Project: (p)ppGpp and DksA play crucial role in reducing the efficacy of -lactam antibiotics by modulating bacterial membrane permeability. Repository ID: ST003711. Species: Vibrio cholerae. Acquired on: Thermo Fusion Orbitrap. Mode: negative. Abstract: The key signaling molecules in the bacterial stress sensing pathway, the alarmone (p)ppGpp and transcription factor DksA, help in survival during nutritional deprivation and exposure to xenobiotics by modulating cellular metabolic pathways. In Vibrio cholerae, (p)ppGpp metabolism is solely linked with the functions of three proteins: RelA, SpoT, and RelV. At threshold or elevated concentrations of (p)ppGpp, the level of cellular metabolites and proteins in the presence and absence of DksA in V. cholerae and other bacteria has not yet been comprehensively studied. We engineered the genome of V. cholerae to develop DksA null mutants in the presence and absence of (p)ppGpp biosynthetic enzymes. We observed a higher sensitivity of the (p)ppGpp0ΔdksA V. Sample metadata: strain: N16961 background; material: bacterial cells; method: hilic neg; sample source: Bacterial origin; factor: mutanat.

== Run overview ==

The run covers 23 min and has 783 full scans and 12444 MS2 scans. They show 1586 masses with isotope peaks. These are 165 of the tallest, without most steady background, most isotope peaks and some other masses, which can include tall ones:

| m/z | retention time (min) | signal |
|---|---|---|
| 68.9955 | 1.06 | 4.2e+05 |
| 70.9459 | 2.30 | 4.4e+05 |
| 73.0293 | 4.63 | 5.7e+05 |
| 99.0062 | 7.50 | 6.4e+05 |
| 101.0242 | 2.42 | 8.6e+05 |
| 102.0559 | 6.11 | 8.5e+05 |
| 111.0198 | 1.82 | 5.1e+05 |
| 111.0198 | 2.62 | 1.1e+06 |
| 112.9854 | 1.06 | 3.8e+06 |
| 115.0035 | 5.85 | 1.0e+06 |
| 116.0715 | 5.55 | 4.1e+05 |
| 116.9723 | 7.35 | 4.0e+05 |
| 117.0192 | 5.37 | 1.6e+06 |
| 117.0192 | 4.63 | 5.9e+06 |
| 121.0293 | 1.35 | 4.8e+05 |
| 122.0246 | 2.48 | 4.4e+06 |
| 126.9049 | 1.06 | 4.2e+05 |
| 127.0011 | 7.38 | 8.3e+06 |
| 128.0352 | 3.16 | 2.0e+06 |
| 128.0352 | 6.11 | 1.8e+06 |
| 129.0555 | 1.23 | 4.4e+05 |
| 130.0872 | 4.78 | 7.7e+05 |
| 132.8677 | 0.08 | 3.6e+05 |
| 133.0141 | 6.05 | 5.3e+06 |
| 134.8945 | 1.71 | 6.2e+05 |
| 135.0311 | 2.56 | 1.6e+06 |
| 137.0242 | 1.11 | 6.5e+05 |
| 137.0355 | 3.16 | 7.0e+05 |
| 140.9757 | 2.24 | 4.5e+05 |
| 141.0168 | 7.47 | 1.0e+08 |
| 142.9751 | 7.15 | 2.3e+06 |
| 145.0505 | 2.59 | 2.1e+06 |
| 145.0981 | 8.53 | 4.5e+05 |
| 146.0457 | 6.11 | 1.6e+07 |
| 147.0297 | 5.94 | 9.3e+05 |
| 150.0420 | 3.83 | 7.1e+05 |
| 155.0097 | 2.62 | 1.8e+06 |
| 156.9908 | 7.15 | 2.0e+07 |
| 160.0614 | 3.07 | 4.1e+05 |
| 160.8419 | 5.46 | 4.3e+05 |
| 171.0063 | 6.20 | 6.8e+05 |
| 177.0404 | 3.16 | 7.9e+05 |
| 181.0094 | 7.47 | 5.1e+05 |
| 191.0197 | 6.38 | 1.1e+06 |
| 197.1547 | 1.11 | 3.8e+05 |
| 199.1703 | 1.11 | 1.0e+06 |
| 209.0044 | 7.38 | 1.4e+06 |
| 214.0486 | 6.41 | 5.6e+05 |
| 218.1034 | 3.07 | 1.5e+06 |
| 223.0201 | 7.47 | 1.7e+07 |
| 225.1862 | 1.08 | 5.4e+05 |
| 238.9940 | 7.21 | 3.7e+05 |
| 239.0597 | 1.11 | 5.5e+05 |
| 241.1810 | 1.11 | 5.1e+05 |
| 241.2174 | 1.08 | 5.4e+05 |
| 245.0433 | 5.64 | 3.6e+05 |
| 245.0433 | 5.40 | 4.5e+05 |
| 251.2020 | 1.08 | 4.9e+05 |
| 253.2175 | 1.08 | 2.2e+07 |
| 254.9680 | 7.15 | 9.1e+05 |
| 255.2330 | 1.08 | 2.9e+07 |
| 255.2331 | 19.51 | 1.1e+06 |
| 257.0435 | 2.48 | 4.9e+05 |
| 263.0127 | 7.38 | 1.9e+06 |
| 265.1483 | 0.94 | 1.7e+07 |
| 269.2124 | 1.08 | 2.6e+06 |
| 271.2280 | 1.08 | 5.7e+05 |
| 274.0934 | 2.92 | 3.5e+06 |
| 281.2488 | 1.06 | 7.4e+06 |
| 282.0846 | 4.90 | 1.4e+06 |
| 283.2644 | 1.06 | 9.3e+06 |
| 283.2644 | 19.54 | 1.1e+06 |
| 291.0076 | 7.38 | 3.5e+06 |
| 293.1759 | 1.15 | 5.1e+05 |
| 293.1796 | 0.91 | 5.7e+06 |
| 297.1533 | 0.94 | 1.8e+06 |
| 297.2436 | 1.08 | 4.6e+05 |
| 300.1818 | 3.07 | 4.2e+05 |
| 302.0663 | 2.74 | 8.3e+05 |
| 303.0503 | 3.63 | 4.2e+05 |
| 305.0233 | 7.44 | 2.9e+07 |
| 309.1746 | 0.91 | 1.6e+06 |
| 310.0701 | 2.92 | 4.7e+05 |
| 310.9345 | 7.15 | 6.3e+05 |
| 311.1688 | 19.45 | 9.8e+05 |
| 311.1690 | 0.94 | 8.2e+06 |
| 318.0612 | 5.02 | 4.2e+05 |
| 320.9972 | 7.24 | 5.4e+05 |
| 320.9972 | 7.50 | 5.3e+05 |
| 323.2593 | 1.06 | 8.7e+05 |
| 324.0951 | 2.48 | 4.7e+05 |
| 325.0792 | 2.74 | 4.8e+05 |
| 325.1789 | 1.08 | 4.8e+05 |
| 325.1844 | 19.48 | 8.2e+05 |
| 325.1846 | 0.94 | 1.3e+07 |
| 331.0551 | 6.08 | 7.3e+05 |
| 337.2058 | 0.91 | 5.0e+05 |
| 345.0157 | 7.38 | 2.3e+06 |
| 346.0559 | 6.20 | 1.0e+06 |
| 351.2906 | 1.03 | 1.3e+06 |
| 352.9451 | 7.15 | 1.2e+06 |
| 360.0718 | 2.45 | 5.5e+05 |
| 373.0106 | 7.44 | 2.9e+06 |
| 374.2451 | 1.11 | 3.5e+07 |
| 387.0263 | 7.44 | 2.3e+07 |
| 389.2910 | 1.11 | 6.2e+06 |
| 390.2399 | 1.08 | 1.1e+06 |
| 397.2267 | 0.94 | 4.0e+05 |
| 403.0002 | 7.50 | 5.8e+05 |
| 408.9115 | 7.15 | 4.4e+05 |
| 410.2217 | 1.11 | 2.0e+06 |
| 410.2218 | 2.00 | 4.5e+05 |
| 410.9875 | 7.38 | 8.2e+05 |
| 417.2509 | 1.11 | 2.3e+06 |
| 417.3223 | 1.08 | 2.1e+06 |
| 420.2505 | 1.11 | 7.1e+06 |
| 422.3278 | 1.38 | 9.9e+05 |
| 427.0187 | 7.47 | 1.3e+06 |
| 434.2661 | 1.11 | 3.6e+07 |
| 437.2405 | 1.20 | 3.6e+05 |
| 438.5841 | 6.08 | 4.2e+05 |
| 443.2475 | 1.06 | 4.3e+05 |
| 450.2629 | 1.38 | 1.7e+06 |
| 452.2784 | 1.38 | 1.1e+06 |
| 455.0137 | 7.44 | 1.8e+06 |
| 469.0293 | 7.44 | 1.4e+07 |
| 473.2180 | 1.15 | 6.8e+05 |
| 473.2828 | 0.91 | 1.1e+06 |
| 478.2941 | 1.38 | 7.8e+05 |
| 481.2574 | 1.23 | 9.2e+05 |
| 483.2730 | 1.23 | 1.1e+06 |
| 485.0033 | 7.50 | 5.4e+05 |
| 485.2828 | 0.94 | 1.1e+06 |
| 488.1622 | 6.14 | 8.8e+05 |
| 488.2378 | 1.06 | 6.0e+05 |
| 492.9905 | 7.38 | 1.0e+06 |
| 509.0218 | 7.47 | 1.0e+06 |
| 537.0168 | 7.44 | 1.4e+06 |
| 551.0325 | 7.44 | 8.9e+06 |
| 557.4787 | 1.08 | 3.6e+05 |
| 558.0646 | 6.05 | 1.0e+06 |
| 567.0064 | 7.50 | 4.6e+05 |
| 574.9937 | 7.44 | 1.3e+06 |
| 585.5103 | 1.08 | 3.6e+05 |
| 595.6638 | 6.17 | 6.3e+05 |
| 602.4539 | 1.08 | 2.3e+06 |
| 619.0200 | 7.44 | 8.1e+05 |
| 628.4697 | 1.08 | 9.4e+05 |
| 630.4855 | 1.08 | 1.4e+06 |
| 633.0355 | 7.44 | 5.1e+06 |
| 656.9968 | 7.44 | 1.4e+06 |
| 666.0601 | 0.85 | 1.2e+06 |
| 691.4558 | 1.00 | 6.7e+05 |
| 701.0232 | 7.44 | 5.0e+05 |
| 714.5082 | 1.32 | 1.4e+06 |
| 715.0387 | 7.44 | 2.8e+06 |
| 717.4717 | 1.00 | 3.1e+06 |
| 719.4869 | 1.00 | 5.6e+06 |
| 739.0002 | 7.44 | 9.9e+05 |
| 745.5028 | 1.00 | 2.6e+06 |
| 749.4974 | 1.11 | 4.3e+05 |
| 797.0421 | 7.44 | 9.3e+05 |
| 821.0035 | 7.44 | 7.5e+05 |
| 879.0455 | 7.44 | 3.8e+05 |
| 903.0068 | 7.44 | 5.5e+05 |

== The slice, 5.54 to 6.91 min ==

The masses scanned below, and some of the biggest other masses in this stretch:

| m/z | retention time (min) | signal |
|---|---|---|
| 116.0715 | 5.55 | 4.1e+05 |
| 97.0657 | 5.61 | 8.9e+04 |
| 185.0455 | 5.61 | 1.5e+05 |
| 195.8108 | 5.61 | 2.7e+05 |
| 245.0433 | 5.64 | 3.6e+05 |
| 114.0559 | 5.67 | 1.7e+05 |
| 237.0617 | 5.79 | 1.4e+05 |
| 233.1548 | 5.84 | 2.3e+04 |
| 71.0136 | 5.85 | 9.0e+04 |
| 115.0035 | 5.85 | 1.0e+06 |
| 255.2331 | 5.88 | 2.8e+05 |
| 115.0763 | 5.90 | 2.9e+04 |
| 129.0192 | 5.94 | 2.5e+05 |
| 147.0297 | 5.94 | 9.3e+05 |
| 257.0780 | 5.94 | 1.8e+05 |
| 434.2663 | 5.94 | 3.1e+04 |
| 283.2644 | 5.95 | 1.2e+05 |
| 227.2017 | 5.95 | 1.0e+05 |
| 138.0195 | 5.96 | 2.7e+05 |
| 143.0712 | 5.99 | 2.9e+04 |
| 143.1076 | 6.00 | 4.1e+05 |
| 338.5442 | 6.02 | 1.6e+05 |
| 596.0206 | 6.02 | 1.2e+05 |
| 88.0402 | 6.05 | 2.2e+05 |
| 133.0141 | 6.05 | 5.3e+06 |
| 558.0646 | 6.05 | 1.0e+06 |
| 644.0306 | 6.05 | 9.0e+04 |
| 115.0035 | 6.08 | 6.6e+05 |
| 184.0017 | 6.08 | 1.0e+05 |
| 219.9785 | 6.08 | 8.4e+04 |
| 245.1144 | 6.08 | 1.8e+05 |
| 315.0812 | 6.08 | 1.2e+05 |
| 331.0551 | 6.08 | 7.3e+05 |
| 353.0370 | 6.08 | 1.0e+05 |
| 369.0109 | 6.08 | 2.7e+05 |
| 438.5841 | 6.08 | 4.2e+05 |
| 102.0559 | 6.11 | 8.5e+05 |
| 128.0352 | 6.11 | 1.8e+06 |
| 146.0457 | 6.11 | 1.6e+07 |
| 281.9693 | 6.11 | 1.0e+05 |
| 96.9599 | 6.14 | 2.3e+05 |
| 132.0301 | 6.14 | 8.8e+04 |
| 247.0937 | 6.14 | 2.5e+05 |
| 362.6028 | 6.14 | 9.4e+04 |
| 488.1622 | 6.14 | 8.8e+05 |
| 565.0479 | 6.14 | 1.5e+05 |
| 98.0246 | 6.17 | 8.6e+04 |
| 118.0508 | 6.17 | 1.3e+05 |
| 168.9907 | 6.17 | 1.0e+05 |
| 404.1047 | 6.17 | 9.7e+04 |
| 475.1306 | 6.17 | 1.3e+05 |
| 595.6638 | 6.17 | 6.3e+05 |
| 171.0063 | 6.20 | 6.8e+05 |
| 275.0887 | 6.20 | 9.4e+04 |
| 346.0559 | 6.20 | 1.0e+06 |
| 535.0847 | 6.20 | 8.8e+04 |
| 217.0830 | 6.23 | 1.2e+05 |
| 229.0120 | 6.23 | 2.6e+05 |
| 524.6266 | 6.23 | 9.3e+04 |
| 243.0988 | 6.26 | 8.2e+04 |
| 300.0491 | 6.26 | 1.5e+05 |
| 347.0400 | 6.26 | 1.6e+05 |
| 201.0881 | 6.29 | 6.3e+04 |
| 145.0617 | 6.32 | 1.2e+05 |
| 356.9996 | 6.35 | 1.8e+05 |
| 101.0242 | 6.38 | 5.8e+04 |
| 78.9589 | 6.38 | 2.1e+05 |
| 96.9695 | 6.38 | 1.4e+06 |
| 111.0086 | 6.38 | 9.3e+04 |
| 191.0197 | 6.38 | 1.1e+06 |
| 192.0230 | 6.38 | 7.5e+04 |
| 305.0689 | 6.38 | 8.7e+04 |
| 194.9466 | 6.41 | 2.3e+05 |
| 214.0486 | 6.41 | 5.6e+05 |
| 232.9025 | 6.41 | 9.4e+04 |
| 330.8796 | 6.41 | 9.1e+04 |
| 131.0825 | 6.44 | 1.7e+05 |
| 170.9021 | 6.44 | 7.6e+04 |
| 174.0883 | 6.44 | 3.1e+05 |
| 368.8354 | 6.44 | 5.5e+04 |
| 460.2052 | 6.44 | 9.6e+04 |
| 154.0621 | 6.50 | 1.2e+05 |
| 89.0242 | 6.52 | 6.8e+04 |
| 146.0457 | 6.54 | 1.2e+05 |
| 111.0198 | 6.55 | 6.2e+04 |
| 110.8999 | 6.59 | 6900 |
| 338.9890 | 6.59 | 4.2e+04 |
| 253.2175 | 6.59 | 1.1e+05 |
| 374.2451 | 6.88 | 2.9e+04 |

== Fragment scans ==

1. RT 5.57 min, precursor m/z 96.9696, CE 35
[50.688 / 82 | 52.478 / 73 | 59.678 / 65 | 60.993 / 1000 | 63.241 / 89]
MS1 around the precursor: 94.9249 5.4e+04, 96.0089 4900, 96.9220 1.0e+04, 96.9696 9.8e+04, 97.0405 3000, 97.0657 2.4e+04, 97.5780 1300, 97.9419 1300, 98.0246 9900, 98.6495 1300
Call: Ion CH2ClO3-, likely [M-H]- of CH3ClO3; structure open. This scan alone may not settle the call. Estimated probability 0.78.
Peaks: 60.993 = CHO3- (loss of HCl)
Possible structures (probability): chloromethanetriol, OC(O)(O)Cl as [M-H]-, p=25%; Carbonic acid, O=C(O)O as [M+Cl]-, p=12%; not listed, p=63%

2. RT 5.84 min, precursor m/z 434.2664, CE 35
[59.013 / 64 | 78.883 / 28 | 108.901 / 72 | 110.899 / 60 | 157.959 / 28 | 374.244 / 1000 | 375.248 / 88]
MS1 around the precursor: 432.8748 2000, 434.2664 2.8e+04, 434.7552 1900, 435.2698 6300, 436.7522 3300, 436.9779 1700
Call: Ion C23H36N3O5-, likely [M+CH3COO]- of C21H33N3O3; structure open. Estimated probability 0.78.
Peaks: 59.013 = C2H3O2-; 374.244 = C21H32N3O3- (loss of C2H4O2)
Possible structures for C21H33N3O3 [M+CH3COO]- (probability): CC(C)(C)C(=O)Nc1cc(NC(=O)C(C)(C)C)cc(NC(=O)C(C)(C)C)c1, p=31%; N-[3,5-bis(3-methylbutanoylamino)phenyl]-3-methylbutanamide, CC(C)CC(=O)Nc1cc(NC(=O)CC(C)C)cc(NC(=O)CC(C)C)c1, p=4%; not listed, p=65%

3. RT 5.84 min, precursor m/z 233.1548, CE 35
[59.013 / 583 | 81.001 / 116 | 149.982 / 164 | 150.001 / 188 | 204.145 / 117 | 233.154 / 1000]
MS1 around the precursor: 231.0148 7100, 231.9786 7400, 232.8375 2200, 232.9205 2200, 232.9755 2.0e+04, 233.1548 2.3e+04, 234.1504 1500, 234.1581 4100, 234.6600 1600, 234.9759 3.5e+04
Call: Composition C15H21O2-; not identified further. The spectrum may be mixed.

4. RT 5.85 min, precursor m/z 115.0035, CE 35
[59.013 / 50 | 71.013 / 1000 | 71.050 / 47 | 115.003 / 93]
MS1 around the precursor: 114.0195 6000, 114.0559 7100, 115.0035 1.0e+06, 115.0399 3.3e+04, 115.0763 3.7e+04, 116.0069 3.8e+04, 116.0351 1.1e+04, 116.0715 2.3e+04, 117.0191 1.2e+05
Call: [M-H]- of C4H4O4, probably Fumaric acid, O=C(O)C=CC(=O)O. Estimated probability 0.81.
Peaks: 59.013 = C2H3O2- acetate or sugar cross-ring ion; 71.013 = C3H3O2- (loss of CO2); 115.003 = C4H3O4- precursor
Possible structures for C4H4O4 [M-H]- (probability): Fumaric acid, O=C(O)C=CC(=O)O, p=81%; not listed, p=19%

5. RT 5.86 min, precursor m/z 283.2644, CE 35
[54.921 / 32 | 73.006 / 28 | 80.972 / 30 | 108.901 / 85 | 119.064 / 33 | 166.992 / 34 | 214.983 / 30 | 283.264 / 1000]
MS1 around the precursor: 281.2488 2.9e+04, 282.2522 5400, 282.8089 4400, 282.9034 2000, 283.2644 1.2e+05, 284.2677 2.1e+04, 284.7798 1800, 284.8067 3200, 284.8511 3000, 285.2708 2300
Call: Tentative composition C18H35O2-.

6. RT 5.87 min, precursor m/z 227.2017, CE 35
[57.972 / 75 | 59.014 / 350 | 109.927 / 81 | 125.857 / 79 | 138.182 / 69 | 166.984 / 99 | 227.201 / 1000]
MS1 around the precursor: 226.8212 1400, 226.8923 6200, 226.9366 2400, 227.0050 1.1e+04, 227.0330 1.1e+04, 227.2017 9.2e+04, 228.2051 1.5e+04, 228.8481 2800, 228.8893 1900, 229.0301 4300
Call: Composition C14H27O2-; not identified further.

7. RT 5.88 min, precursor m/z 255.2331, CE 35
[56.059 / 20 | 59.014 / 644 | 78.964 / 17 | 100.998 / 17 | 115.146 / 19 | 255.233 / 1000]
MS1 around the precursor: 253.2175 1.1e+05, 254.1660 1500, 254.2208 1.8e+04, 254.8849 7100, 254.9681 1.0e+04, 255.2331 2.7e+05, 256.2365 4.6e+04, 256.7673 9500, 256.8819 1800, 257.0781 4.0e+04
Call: Ion C16H31O2-, likely [M-H]- of C16H32O2; structure open. Estimated probability 0.80.
Peaks: 59.014 = C2H3O2- (loss of C14H28); 255.233 = C16H31O2- precursor
Possible structures for C16H32O2 [M-H]- (probability): tetradecan-2-yl acetate, CCCCCCCCCCCCC(C)OC(C)=O, p=5%; Tetradecyl acetate, CCCCCCCCCCCCCCOC(C)=O, p=4%; tetradecan-6-yl acetate, CCCCCCCCC(CCCCC)OC(C)=O, p=4%; tetradecan-7-yl acetate, CCCCCCCC(CCCCCC)OC(C)=O, p=3%; not listed, p=84%

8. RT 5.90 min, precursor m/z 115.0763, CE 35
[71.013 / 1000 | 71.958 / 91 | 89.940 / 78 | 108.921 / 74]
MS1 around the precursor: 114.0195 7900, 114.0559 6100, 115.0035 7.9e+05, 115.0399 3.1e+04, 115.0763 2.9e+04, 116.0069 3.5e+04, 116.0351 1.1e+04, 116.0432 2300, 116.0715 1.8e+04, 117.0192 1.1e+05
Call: Tentative composition C6H11O2-. Estimated probability 0.71. The spectrum may be mixed.
Peaks: 71.013 = C3H3O2- (loss of C3H8)

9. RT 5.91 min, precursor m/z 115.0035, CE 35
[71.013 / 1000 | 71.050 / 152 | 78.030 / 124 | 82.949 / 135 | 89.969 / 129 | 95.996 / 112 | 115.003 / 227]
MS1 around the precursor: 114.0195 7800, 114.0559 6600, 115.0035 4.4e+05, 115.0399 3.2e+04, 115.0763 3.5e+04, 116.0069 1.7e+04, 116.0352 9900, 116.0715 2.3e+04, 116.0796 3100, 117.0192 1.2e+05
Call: Tentative composition C4H3O4-. Estimated probability 0.72.
Peaks: 71.013 = C3H3O2- (loss of CO2); 115.003 = C4H3O4- precursor
Possible structures for C4H4O4 [M-H]- (probability): Fumaric acid, O=C(O)C=CC(=O)O, p=29%; not listed, p=71%

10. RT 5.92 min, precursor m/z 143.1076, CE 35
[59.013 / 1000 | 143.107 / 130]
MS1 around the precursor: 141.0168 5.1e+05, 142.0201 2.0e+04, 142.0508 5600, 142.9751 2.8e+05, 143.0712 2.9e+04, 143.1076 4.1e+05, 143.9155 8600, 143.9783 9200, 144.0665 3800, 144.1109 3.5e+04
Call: Ion C8H15O2-, likely [M-H]- of C8H16O2; structure open. This scan alone may not settle the call. Estimated probability 0.81.
Peaks: 59.013 = C2H3O2- (loss of C6H12); 143.107 = C8H15O2- precursor
Possible structures for C8H16O2 [M-H]- (probability): Hexyl acetate, CCCCCCOC(C)=O, p=22%; not listed, p=78%

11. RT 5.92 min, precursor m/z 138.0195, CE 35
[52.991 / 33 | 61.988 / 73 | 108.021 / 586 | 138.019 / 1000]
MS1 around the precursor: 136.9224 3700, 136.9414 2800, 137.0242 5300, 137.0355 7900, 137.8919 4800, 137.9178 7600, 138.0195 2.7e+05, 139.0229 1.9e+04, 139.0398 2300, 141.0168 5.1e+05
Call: Composition C6H4NO3-; not identified further.

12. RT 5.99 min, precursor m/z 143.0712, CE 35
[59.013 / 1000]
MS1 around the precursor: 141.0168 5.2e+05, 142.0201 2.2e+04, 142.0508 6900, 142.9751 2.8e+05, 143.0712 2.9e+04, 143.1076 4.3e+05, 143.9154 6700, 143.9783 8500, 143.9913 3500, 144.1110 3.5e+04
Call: Ion C7H11O3-, likely [M-H]- of C7H12O3; structure open. Estimated probability 0.77. The spectrum may be mixed.
Peaks: 59.013 = C2H3O2- (loss of C5H8O)

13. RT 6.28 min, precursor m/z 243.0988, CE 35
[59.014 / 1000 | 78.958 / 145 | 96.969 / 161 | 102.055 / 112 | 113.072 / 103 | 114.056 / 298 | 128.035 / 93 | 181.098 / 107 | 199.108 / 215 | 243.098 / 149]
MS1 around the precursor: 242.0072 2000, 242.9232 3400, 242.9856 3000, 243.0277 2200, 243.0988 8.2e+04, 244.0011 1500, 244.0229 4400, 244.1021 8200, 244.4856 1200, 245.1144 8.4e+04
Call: Ion C10H15N2O5-, likely [M-H]- of C10H16N2O5; structure open. Estimated probability 0.84.
Peaks: 59.014 = C2H3O2- (loss of C8H12N2O3); 102.055 = C4H8NO2- (loss of C6H7NO3); 113.072 = C5H9N2O- (loss of C5H6O4); 114.056 = C5H8NO2- (loss of C5H7NO3); 128.035 = C5H6NO3- (loss of C5H9NO2); 181.098 = C9H13N2O2- (loss of CH2O3); 199.108 = C9H15N2O3- (loss of CO2); 243.098 = C10H15N2O5- precursor
Possible structures for C10H16N2O5 [M-H]- (probability): Prolylglutamic acid, O=C(O)CCC(NC(=O)C1CCCN1)C(=O)O, p=17%; Glu-Pro, NC(CCC(=O)O)C(=O)N1CCCC1C(=O)O, p=4%; not listed, p=79%

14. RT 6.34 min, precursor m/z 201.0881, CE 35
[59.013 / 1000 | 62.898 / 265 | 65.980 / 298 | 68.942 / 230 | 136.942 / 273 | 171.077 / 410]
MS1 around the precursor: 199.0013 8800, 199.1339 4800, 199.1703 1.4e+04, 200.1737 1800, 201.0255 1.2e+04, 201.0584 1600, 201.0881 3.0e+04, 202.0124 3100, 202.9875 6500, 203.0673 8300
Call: Tentative composition C8H13N2O4-. Estimated probability 0.65.
Peaks: 59.013 = C2H3O2- (loss of C6H10N2O2); 171.077 = C7H11N2O3- (loss of CH2O)

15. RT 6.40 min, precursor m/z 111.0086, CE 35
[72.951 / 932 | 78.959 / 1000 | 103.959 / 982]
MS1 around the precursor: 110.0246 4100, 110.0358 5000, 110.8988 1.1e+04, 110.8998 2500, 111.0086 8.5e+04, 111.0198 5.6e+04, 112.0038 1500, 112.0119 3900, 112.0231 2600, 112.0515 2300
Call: Tentative composition C5H3O3-. This scan alone may not settle the call. Some main peaks are unassigned, so the spectrum may be mixed.

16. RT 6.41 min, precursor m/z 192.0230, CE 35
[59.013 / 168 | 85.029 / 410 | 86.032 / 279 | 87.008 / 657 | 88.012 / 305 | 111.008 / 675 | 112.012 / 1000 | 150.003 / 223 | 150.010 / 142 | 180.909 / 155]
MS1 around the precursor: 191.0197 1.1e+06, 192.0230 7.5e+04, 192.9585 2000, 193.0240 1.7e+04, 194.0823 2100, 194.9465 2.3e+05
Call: Composition C6H7O7-; not identified further. The selected precursor is its M+1 isotope peak.

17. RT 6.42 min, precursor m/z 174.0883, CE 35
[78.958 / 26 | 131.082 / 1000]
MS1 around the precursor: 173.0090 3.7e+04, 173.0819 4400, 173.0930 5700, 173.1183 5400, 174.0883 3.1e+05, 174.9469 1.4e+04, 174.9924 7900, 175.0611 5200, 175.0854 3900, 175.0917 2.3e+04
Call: [M-H]- of C6H13N3O3, probably Citrulline, NC(=O)NCCCC(N)C(=O)O. Estimated probability 0.75.
Peaks: 131.082 = C5H11N2O2- (loss of HNCO)
Possible structures for C6H13N3O3 [M-H]- (probability): Citrulline, NC(=O)NCCCC(N)C(=O)O, p=75%; not listed, p=25%

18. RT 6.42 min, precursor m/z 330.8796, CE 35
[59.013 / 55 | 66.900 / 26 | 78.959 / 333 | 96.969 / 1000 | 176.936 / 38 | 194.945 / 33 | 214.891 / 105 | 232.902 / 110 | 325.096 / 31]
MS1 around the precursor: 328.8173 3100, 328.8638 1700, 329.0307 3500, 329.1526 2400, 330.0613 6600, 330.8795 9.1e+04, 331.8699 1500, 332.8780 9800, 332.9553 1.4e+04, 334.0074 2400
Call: Reads as inorganic or metal-containing ion. Estimated probability 0.80.

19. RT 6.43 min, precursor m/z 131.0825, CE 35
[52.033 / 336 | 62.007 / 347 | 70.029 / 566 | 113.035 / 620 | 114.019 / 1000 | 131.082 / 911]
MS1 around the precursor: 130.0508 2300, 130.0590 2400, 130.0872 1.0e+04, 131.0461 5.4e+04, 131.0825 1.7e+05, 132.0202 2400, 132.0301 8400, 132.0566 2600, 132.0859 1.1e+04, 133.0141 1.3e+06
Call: Appears at about the same time as scan 17, whose fragments include this mass, so it may be a piece formed before the scan. Going by this scan only: Tentative composition C5H11N2O2-. This scan alone may not settle the call. Some main peaks are unassigned, so the spectrum may be mixed.

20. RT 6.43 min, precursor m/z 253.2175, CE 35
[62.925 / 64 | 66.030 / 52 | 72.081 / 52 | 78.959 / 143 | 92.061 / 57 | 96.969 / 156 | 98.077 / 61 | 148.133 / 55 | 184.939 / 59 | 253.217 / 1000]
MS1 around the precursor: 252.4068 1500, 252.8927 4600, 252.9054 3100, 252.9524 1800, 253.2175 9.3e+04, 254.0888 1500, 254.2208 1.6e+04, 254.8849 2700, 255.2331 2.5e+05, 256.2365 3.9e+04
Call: Tentative composition C16H29O2-.

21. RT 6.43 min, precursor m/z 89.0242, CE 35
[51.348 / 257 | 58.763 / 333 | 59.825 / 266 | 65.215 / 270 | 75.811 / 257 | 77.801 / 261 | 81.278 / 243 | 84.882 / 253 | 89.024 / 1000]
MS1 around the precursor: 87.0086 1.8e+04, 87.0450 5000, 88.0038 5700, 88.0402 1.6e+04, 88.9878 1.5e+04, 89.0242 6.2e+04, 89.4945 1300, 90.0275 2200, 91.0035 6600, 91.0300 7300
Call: Tentative composition C3H5O3-. Possibly formed in the source. Some main peaks are unassigned, so the spectrum may be mixed.

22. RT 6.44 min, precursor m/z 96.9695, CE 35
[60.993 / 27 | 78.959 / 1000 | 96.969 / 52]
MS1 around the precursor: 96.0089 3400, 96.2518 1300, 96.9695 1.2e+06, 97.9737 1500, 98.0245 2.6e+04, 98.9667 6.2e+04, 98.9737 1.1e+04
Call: Composition H2O4P-; not identified further. Possibly formed in the source. Estimated probability 0.96.
Peaks: 78.959 = O3P- (loss of H2O); 96.969 = H2O4P- precursor

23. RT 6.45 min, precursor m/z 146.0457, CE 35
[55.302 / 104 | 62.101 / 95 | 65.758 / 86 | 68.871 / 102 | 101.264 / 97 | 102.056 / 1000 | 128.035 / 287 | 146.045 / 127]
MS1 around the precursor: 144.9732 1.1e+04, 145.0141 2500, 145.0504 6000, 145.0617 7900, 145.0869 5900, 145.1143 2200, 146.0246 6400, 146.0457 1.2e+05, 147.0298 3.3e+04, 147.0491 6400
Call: [M-H]- of C5H9NO4: glutamic acid, NC(CCC(=O)O)C(=O)O. Estimated probability 0.96.
Peaks: 102.056 = C4H8NO2- (loss of CO2); 128.035 = C5H6NO3- (loss of H2O); 146.045 = C5H8NO4- precursor
Possible structures for C5H9NO4 [M-H]- (probability): glutamic acid, NC(CCC(=O)O)C(=O)O, p=96%; not listed, p=4%

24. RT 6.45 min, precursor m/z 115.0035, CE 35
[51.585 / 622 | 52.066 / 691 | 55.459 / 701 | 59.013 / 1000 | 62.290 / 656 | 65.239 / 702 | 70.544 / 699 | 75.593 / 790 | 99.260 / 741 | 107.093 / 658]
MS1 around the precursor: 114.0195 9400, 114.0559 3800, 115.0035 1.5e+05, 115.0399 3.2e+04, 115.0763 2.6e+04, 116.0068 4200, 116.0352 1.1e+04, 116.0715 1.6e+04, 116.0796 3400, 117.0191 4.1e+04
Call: Composition C4H3O4-; not identified further. This scan alone may not settle the call. Some main peaks are unassigned, so the spectrum may be mixed.

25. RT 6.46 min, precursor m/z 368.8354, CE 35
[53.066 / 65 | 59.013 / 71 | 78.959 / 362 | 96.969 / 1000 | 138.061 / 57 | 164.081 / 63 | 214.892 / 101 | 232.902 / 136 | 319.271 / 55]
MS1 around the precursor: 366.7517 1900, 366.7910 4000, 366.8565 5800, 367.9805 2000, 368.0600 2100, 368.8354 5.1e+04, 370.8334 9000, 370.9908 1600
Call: Reads as inorganic or metal-containing ion. Estimated probability 0.80.

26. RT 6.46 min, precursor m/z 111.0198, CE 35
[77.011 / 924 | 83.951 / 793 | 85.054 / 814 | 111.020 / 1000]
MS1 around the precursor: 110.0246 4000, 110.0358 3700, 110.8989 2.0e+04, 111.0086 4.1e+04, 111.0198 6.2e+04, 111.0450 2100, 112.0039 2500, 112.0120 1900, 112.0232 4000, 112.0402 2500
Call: Tentative composition C4H3N2O2-. This scan alone may not settle the call. Some main peaks are unassigned, so the spectrum may be mixed. The spectrum may be mixed.

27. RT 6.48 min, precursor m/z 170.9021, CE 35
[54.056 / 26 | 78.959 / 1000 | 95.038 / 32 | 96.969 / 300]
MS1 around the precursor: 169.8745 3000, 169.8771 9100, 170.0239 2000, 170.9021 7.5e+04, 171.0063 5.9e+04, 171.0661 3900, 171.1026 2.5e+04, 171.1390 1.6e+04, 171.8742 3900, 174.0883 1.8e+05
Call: Reads as inorganic or metal-containing ion. Estimated probability 0.65. The spectrum may be mixed.

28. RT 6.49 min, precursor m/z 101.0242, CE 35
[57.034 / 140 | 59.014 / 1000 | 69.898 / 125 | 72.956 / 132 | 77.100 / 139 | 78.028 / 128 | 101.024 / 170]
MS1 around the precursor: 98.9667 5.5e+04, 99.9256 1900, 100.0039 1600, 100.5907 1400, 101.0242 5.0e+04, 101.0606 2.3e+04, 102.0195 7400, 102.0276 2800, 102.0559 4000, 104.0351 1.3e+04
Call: Tentative composition C4H5O3-. Estimated probability 0.66.
Peaks: 57.034 = C3H5O- (loss of CO2); 59.014 = C2H3O2- (loss of C2H2O); 101.024 = C4H5O3- precursor

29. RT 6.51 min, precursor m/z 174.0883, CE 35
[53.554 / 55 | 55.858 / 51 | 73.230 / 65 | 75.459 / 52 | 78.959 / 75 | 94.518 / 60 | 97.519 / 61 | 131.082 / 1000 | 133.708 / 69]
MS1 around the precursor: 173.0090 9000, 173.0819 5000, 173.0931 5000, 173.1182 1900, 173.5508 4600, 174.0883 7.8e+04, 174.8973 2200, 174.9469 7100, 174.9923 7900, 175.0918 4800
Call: [M-H]- of C6H13N3O3, probably Citrulline, NC(=O)NCCCC(N)C(=O)O. Estimated probability 0.75.
Peaks: 131.082 = C5H11N2O2- (loss of HNCO)
Possible structures for C6H13N3O3 [M-H]- (probability): Citrulline, NC(=O)NCCCC(N)C(=O)O, p=75%; not listed, p=25%

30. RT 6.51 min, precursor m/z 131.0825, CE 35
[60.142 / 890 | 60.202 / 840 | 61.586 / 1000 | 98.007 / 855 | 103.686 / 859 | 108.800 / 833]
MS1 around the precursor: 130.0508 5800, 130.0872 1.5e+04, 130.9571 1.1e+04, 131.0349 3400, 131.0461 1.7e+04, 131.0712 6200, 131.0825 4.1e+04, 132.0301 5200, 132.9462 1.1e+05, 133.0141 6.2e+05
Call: Appears at about the same time as scan 17, whose fragments include this mass, so it may be a piece formed before the scan. From this scan alone: Composition C5H11N2O2-; not identified further. Possibly formed in the source. Some main peaks are unassigned, so the spectrum may be mixed.

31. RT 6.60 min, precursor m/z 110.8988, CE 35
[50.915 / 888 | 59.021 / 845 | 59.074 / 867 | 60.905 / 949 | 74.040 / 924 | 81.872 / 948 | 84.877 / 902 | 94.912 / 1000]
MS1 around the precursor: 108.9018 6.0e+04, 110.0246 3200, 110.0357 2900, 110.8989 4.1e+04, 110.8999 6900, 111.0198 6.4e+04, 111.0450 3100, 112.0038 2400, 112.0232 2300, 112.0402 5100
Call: Reads as inorganic or metal-containing ion. Estimated probability 0.65. The spectrum may be mixed.

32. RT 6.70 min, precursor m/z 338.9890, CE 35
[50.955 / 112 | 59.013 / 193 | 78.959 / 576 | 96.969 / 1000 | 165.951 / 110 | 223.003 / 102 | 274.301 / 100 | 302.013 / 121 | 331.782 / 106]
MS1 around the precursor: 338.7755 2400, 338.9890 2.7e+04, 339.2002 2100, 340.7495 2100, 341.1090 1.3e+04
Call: Ion C6H13O12P2-, likely [M-H]- of C6H14O12P2; structure open. Estimated probability 0.77.
Peaks: 59.013 = C2H3O2-; 78.959 = O3P-; 96.969 = H2O4P-
Possible structures for C6H14O12P2 [M-H]- (probability): 1,6-di-O-phosphono-fructose, O=C(COP(=O)(O)O)C(O)C(O)C(O)COP(=O)(O)O, p=23%; Fosfructose, O=P(O)(O)OCC1OC(O)(COP(=O)(O)O)C(O)C1O, p=11%; Glucose-1,6-diphosphate, O=P(O)(O)OCC1OC(OP(=O)(O)O)C(O)C(O)C1O, p=9%; Fructose 2,6-bisphosphate, O=P(O)(O)OCC1OC(CO)(OP(=O)(O)O)C(O)C1O, p=5%; not listed, p=52%

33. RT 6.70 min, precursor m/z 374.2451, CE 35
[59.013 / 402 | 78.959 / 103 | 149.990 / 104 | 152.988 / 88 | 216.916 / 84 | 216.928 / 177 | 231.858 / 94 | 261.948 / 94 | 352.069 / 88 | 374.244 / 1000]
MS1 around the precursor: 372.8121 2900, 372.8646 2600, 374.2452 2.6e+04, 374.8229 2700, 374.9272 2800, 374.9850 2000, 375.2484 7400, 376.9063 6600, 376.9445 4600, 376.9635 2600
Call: Tentative composition C21H32N3O3-. This ion alone may not settle the call.

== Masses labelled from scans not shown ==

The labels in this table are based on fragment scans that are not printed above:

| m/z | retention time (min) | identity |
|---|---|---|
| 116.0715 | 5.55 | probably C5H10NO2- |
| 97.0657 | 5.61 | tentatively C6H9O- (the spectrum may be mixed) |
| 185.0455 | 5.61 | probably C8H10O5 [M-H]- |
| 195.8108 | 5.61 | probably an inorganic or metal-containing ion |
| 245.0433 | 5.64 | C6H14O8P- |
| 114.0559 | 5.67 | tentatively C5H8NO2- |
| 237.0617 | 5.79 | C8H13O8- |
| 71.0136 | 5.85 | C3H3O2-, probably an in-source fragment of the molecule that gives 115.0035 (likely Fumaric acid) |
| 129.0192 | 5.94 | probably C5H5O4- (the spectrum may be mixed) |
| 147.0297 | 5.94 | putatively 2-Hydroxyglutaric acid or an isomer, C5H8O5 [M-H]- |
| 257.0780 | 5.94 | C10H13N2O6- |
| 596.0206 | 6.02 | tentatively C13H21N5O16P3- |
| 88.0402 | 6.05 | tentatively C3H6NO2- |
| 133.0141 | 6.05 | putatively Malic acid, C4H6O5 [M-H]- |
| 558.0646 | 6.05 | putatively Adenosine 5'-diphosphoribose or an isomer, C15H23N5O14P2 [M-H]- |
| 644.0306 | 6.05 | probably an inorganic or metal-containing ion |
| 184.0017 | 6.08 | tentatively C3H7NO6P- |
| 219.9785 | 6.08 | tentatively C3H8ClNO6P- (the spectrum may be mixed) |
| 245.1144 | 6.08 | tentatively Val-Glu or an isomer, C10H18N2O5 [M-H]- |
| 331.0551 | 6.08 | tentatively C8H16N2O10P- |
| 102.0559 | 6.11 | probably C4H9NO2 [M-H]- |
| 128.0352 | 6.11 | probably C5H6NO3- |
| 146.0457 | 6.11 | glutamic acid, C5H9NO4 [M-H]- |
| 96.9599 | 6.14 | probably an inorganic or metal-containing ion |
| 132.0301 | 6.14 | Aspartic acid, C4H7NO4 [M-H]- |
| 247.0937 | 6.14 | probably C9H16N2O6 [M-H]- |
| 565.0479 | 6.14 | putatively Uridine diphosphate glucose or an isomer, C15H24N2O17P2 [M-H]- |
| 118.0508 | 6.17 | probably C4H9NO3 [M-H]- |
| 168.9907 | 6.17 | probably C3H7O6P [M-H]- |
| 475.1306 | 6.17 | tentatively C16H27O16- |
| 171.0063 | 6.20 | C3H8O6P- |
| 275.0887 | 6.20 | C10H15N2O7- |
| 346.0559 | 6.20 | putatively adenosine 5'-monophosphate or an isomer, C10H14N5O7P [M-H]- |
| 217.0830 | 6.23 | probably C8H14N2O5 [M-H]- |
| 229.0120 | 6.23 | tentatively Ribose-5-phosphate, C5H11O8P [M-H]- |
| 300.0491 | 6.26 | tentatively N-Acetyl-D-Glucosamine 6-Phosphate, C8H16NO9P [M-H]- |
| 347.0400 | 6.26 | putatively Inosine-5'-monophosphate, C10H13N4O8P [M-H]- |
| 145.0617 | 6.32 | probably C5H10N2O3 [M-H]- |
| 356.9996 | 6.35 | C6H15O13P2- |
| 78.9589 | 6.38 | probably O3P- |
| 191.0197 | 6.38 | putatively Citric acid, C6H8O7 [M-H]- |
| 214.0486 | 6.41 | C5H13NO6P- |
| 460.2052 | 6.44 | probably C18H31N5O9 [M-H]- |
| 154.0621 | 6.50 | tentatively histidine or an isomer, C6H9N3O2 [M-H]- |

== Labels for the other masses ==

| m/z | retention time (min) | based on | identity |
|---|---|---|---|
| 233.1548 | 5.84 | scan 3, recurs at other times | probably C15H21O2- (the spectrum may be mixed) (perhaps background, or a peak's tail) |
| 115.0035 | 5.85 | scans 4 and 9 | likely Fumaric acid, C4H4O4 [M-H]- |
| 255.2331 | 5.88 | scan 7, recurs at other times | probably C16H32O2 [M-H]- (perhaps background, or a peak's tail) |
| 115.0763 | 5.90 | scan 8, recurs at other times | tentatively C6H11O2- (the spectrum may be mixed) (perhaps background, or a peak's tail) |
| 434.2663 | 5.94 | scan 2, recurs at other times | probably C21H33N3O3 [M+CH3COO]- (perhaps background, or a peak's tail) |
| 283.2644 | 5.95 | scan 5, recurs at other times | tentatively C18H35O2- (perhaps background, or a peak's tail) |
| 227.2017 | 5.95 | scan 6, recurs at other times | probably C14H27O2- (perhaps background, or a peak's tail) |
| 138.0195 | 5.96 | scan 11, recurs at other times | probably C6H4NO3- (perhaps background, or a peak's tail) |
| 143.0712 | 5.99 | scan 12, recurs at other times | probably C7H12O3 [M-H]- (the spectrum may be mixed) (perhaps background, or a peak's tail) |
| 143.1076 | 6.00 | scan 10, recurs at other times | probably C8H16O2 [M-H]- (perhaps background, or a peak's tail) |
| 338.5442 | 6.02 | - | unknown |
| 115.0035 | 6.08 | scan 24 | probably C4H3O4- (the spectrum may be mixed) |
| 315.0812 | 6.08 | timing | probably [2M+Na-2H]- of the molecule that gives 146.0457 (glutamic acid) |
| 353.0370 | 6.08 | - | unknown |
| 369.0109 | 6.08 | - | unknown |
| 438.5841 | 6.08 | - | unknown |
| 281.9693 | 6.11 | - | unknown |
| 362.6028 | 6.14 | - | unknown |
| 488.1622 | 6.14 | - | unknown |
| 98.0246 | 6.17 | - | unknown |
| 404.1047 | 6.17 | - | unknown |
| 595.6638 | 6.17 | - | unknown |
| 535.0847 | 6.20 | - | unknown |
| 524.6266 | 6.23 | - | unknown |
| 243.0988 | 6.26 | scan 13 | probably C10H16N2O5 [M-H]- |
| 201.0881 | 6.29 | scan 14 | tentatively C8H13N2O4- |
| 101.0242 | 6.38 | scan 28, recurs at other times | tentatively C4H5O3- (perhaps background, or a peak's tail) |
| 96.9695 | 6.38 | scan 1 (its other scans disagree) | probably CH3ClO3 [M-H]- |
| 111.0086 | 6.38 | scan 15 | tentatively C5H3O3- (the spectrum may be mixed) |
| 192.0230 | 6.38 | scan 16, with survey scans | probably an isotope peak of 191.0197 |
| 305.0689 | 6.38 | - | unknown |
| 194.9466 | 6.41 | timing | probably [2M-H]- of the molecule that gives 96.9695 (CH3ClO3) |
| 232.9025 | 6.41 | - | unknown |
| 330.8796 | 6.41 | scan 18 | probably an inorganic or metal-containing ion |
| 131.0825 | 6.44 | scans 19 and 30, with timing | C5H11N2O2-, probably an in-source fragment of the molecule that gives 174.0883 (likely Citrulline) |
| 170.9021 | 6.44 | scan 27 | probably an inorganic or metal-containing ion |
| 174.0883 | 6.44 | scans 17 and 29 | likely Citrulline, C6H13N3O3 [M-H]- |
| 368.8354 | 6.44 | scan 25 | probably an inorganic or metal-containing ion |
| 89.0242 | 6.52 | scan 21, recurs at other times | tentatively C3H5O3- (the spectrum may be mixed) (perhaps background, or a peak's tail) |
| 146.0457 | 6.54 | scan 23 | glutamic acid, C5H9NO4 [M-H]- |
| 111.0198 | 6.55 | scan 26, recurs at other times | tentatively C4H3N2O2- (the spectrum may be mixed) (perhaps background, or a peak's tail) |
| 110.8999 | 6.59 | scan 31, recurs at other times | probably an inorganic or metal-containing ion (perhaps background, or a peak's tail) |
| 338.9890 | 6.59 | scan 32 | probably C6H14O12P2 [M-H]- |
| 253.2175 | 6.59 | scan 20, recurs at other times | tentatively C16H29O2- (perhaps background, or a peak's tail) |
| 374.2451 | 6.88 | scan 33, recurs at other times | tentatively C21H32N3O3- (perhaps background, or a peak's tail) |

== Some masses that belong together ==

- At 5.85 min, 2 masses probably come from one molecule, likely Fumaric acid (C4H4O4): 115.0035 [M-H]- and 71.0136 fragment.
- At 6.11 min, 2 masses probably come from one molecule, glutamic acid (C5H9NO4): 146.0457 [M-H]- and 315.0812 [2M+Na-2H]-.
- At 6.38 min, 2 masses probably come from one molecule, CH3ClO3: 96.9695 [M-H]- and 194.9466 [2M-H]-.
- At 6.44 min, 2 masses probably come from one molecule, likely Citrulline (C6H13N3O3): 174.0883 [M-H]- and 131.0825 fragment.